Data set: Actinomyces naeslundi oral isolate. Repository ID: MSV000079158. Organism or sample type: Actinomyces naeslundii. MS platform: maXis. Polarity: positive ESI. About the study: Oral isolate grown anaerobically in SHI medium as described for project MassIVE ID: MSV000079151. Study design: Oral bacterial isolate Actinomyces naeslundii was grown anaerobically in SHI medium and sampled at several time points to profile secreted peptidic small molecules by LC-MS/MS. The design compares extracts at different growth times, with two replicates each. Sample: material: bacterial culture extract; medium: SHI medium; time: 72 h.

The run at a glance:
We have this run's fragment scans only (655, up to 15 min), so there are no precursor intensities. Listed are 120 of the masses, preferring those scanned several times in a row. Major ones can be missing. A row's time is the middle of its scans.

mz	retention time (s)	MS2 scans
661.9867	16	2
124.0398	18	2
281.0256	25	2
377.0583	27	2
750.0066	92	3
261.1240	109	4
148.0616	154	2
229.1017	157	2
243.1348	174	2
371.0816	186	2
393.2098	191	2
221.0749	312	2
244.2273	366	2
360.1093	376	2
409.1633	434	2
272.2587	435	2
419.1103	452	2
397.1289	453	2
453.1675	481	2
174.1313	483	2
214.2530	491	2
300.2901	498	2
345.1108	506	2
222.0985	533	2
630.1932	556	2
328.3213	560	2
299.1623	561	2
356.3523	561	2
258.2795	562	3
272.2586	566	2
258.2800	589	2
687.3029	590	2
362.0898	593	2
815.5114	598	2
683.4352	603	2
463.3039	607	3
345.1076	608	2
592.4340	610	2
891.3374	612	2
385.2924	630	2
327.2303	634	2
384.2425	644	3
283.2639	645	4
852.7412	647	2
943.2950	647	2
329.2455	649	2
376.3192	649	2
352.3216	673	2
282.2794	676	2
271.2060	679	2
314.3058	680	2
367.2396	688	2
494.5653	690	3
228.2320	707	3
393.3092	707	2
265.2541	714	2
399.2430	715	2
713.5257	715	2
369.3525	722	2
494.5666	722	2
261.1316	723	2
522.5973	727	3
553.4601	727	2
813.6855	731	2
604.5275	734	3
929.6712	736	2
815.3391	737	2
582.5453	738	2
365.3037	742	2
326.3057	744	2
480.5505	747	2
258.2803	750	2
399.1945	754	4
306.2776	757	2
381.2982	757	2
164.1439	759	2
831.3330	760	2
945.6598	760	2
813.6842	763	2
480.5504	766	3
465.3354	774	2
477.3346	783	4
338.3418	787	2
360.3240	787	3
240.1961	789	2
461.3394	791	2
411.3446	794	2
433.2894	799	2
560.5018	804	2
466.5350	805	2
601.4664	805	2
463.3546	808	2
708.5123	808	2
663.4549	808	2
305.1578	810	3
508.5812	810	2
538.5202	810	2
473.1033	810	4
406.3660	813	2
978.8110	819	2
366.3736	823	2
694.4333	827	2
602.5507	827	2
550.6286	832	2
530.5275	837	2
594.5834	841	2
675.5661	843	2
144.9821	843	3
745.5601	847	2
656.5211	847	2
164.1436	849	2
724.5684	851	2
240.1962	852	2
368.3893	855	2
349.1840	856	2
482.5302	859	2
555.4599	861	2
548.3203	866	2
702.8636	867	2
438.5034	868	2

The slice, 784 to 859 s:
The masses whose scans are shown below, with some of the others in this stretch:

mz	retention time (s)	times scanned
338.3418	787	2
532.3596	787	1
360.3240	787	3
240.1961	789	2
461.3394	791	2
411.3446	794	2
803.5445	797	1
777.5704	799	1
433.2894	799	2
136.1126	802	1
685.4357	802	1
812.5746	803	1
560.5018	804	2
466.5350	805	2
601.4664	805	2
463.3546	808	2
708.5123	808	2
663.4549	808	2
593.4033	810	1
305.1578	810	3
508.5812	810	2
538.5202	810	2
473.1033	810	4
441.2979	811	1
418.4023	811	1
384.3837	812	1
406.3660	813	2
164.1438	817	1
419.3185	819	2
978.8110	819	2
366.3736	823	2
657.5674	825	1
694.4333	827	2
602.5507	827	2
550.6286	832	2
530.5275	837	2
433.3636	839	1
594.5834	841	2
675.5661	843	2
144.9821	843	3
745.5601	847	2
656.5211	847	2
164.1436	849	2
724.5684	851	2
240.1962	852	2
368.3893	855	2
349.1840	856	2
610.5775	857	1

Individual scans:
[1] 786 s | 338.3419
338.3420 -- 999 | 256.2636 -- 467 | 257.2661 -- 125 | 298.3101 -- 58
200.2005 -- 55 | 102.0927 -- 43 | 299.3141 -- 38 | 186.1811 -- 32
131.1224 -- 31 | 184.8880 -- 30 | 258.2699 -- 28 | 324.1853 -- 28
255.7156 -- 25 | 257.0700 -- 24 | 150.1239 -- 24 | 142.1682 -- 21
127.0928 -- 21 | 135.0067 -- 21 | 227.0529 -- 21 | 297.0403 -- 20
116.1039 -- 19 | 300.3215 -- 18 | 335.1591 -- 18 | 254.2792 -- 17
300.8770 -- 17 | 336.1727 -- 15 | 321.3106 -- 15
Ion C22H44NO+, likely [M+H]+ of C22H43NO; structure open.
Peaks: 200.2005: C12H26NO+ | 256.2636: C16H34NO+ (loss of C6H10) | 298.3101: C19H40NO+ (loss of C3H4) | 338.3420: C22H44NO+ precursor

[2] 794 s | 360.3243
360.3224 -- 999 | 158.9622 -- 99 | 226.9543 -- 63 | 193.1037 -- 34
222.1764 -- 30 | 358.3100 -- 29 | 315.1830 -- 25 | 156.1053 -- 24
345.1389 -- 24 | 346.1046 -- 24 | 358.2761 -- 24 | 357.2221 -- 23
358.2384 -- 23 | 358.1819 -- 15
Elutes with scan 1, and the two masses fit one molecule, C22H43NO, as [M+H]+ there and [M+Na]+ here. The ion is then C22H43NNaO+.

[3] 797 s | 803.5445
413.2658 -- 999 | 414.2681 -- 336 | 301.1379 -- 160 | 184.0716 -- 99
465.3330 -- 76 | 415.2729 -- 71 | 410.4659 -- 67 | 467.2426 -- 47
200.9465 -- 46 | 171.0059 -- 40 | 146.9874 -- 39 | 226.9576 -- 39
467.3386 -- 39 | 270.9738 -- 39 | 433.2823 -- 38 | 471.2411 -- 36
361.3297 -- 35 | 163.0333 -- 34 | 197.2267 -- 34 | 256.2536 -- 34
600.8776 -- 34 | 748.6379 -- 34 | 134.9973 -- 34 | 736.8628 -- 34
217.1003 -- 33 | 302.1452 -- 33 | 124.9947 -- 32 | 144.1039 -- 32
The ion is C48H76NaO8+.
Peaks: 467.2426: C28H35O6+

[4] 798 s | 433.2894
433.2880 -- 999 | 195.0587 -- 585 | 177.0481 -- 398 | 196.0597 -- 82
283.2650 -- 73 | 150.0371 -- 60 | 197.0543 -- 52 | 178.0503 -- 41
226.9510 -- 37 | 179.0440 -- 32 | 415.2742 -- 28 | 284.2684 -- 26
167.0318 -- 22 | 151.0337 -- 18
Ion C25H41N2O2S+, likely [M+H]+ of C25H40N2O2S; structure open. Class: Benzothiazoles.
Peaks: 150.0371: C8H8NS+ | 177.0481: C9H9N2S+ | 195.0587: C9H11N2OS+ | 415.2742: C25H39N2OS+ (loss of H2O) | 433.2880: C25H41N2O2S+ precursor
Possible structures for C25H40N2O2S [M+H]+ (probability): CCCCCCCCCCCCCCCC(=O)OCCNc1nc2ccccc2s1 (in silico), p=12% | not listed, p=88%

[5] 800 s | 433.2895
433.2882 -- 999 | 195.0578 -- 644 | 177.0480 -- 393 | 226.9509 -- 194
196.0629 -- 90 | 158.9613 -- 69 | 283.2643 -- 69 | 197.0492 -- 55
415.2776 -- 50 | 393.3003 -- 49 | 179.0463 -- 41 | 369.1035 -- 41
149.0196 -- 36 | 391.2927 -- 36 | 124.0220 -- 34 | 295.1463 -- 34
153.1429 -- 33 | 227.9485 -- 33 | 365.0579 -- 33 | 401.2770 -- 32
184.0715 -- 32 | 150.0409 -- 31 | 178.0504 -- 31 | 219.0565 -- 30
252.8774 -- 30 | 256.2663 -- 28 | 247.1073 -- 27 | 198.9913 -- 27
Ion C25H41N2O2S+, likely [M+H]+ of C25H40N2O2S; structure open. Class: Benzothiazoles.
Peaks: 177.0480: C9H9N2S+ | 195.0578: C9H11N2OS+ | 295.1463: C15H23N2O2S+ | 415.2776: C25H39N2OS+ (loss of H2O) | 433.2882: C25H41N2O2S+ precursor
Possible structures for C25H40N2O2S [M+H]+ (probability): CCCCCCCCCCCCCCCC(=O)OCCNc1nc2ccccc2s1 (in silico), p=12% | not listed, p=88%

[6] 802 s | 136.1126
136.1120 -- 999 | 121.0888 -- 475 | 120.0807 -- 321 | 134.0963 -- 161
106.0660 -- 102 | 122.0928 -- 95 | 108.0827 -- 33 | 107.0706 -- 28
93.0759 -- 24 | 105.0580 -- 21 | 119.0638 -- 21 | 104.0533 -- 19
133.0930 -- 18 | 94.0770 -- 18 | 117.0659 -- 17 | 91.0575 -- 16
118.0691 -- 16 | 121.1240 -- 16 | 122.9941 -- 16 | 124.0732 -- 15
The ion is C9H14N+. Class: Pyridines and derivatives.
Peaks: 120.0807: C8H10N+ (loss of CH4) | 121.0888: C8H11N+• | 136.1120: C9H14N+ precursor

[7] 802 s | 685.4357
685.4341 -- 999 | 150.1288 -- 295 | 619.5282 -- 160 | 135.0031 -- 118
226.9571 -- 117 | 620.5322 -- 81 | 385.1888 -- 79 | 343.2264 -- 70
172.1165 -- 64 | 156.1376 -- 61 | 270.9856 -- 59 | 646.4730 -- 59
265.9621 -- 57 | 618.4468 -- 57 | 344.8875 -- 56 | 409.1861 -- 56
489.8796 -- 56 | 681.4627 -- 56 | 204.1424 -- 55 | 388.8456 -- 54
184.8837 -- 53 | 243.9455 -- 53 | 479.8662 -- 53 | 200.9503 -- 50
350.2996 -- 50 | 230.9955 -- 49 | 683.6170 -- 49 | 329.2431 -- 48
Ion formula probably C42H63NaO4P+. This ion alone may not settle the call.

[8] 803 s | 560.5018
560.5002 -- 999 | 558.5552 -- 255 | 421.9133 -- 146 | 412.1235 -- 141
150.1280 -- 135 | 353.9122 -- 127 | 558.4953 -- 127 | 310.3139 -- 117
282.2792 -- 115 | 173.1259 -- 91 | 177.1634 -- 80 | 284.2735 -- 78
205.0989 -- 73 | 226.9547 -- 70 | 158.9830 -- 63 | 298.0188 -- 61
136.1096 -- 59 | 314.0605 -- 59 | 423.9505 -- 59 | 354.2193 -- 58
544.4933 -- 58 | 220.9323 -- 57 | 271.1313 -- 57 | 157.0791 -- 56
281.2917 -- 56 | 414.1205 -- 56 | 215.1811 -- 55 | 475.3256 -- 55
Ion formula probably C34H67NNaO3+. This ion alone may not settle the call.

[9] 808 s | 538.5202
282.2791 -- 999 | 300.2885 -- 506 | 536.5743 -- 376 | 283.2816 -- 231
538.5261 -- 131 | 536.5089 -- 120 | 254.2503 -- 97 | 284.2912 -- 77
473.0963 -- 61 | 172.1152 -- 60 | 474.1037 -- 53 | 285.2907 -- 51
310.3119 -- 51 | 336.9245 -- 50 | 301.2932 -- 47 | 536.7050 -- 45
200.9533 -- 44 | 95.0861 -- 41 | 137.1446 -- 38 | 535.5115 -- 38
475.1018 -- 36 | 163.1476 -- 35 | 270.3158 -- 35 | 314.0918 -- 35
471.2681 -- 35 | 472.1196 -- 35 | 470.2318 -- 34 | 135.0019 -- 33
A weak lead: Cer 34:1;O2, C34H67NO3, [M+H]+.
Peaks: 282.2791: C18H36NO+ | 300.2885: C18H38NO2+

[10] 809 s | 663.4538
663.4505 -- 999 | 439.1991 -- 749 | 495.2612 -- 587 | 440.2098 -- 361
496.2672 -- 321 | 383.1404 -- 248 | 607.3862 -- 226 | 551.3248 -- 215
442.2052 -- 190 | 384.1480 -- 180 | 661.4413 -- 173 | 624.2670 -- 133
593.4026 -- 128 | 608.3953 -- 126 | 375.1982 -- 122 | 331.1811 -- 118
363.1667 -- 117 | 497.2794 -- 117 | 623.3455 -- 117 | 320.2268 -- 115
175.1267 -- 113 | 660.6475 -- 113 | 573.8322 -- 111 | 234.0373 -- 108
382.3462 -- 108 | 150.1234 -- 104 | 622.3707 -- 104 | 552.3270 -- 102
The ion is C42H64O4P+.

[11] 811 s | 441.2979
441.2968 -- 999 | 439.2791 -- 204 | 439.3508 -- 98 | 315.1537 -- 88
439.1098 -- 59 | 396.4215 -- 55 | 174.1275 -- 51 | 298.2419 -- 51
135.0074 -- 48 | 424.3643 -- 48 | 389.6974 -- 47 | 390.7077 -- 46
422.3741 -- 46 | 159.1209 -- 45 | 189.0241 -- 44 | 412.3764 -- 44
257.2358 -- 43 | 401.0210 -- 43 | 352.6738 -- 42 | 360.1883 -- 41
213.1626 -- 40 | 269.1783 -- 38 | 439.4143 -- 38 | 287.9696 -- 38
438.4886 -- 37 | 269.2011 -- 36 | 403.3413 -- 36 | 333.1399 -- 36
Ion formula probably C26H42NaO4+. This ion alone may not settle the call.

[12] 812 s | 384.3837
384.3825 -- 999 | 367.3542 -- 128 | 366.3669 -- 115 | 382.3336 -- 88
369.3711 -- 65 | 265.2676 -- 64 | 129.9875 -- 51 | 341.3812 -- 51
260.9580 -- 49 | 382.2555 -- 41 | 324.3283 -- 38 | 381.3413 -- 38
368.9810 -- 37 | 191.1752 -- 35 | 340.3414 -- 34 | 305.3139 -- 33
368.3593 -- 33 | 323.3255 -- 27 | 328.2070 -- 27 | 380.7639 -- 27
Ion formula probably C24H50NO2+. This scan alone may not settle the call.

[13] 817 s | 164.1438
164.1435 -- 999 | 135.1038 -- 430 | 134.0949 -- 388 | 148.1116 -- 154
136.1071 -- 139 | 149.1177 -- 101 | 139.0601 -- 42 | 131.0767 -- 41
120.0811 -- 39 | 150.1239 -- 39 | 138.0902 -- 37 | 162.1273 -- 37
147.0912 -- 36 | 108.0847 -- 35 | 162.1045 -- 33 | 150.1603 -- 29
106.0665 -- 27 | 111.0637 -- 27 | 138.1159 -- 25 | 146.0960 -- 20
Ion C11H18N+, likely [M+H]+ of C11H17N; structure open. Class: Pyridines and derivatives.
Peaks: 120.0811: C8H10N+ (loss of C3H8) | 134.0949: C9H12N+ (loss of C2H6) | 135.1038: C9H13N+• | 148.1116: C10H14N+ (loss of CH4) | 164.1435: C11H18N+ precursor

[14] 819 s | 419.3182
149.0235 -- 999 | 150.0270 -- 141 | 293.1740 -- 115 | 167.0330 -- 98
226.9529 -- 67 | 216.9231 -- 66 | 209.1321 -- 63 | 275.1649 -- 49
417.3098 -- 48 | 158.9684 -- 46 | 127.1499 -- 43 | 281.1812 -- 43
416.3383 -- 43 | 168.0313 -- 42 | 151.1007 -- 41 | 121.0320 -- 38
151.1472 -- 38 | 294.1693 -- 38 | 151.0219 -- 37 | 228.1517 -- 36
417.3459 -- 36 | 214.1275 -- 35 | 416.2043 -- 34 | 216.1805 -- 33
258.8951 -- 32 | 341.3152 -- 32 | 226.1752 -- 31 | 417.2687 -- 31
Ion C26H43O4+, likely [M+H]+ of C26H42O4; structure open. Class: Benzene and substituted derivatives.
Peaks: 149.0235: C8H5O3+ | 167.0330: C8H7O4+ | 209.1321: C16H17+ | 293.1740: C17H25O4+

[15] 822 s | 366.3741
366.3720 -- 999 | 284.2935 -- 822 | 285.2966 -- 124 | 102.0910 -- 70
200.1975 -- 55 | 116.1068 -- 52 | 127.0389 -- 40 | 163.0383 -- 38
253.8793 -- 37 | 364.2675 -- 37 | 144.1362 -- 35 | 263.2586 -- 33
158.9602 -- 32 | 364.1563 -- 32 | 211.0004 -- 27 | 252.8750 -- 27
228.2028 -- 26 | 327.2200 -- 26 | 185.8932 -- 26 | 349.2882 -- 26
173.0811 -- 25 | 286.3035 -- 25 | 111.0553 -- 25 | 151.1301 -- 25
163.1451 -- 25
Ion C24H48NO+, likely [M+H]+ of C24H47NO; structure open.
Peaks: 102.0910: C5H12NO+ | 116.1068: C6H14NO+ | 284.2935: C18H38NO+ (loss of C6H10) | 366.3720: C24H48NO+ precursor

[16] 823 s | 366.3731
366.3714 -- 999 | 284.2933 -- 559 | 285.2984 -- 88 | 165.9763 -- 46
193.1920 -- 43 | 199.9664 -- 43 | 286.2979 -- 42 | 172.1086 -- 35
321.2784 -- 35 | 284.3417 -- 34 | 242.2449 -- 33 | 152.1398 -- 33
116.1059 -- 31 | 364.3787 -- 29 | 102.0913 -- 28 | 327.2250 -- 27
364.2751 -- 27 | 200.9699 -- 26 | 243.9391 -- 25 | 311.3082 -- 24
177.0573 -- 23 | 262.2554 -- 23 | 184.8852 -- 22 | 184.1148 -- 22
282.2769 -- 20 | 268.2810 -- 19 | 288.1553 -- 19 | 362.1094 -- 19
The ion is C24H48NO+.
Peaks: 102.0913: C5H12NO+ | 116.1059: C6H14NO+ | 284.2933: C18H38NO+ (loss of C6H10) | 366.3714: C24H48NO+ precursor

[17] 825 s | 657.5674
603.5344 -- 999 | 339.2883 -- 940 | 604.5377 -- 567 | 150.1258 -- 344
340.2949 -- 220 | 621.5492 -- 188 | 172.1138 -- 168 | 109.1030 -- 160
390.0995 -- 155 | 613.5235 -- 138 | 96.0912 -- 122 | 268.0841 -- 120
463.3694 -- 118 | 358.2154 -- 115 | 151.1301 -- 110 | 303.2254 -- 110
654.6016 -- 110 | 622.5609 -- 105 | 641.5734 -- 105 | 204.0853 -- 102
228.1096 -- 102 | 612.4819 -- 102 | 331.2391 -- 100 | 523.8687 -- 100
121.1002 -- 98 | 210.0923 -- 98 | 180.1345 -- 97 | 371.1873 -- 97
Ion formula probably C39H77O7+.
Peaks: 121.1002: C9H13+ | 339.2883: C21H39O3+ | 603.5344: C39H71O4+ (loss of 3 H2O) | 604.5377: C39H72O4+•

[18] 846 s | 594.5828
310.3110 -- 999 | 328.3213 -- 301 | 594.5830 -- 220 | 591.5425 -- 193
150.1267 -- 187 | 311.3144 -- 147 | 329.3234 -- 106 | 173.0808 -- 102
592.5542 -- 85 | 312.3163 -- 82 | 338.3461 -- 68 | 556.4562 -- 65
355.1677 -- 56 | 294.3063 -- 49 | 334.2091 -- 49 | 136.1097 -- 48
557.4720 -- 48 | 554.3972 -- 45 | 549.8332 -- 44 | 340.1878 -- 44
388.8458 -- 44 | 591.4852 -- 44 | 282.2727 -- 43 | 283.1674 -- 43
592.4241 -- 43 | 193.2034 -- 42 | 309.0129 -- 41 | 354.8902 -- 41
Ion formula probably C38H76NO3+.

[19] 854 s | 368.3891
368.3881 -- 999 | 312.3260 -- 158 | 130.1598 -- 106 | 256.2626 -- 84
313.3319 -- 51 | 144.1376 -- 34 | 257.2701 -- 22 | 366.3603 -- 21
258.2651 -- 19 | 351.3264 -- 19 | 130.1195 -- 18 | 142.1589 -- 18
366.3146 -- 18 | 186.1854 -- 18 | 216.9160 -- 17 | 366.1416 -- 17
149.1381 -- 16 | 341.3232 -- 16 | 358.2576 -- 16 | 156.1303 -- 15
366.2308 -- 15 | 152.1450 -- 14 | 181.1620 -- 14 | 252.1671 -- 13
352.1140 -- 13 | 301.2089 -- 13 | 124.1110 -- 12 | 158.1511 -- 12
Ion formula probably C24H50NO+.
Peaks: 124.1110: C8H14N+ | 142.1589: C9H20N+ | 144.1376: C8H18NO+ | 186.1854: C11H24NO+ | 256.2626: C16H34NO+ | 312.3260: C20H42NO+ (loss of C4H8) | 368.3881: C24H50NO+ precursor

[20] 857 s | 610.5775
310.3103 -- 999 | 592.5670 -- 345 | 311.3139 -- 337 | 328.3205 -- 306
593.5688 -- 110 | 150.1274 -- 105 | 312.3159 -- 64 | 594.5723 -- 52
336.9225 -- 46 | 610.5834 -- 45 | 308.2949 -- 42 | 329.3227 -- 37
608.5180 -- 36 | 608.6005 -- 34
Ion C38H76NO4+, likely [M+H]+ of C38H75NO4; structure open.
Peaks: 150.1274: C10H16N+ | 308.2949: C20H38NO+ | 310.3103: C20H40NO+ | 328.3205: C20H42NO2+

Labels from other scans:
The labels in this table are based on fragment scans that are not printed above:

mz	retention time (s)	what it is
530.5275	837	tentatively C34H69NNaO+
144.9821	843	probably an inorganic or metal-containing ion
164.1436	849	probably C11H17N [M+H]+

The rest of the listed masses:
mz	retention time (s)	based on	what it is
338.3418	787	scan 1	probably C22H43NO [M+H]+
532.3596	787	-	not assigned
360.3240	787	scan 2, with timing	probably [M+Na]+ of the molecule that gives 338.3418 (C22H43NO)
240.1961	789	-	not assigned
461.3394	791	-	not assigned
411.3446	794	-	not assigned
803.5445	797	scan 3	C48H76NaO8+
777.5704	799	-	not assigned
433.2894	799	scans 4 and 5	probably C25H40N2O2S [M+H]+
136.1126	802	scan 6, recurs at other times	C9H14N+ (perhaps background, or a peak's tail)
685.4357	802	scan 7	tentatively C42H63NaO4P+
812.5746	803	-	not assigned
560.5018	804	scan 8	tentatively C34H67NNaO3+
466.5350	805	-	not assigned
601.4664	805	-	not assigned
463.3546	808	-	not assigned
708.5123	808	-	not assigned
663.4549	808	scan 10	probably C42H64O4P+
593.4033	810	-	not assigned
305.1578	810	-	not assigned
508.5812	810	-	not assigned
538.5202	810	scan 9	tentatively Cer 34:1;O2, C34H67NO3 [M+H]+
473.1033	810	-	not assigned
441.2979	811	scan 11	tentatively C26H42NaO4+
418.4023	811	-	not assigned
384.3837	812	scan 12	tentatively C24H50NO2+
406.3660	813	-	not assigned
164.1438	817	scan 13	probably C11H17N [M+H]+
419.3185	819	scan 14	probably C26H42O4 [M+H]+
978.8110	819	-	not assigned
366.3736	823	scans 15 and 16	probably C24H47NO [M+H]+
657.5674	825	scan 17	tentatively C39H77O7+
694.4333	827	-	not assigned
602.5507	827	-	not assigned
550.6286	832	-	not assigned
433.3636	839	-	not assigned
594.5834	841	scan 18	tentatively C38H76NO3+
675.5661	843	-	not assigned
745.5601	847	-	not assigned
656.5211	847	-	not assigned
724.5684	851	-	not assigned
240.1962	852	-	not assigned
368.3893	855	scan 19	tentatively C24H50NO+
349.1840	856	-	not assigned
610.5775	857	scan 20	probably C38H75NO4 [M+H]+

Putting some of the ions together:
- At 787 s, 2 masses probably come from one molecule, C22H43NO: 338.3418 [M+H]+ and 360.3240 [M+Na]+.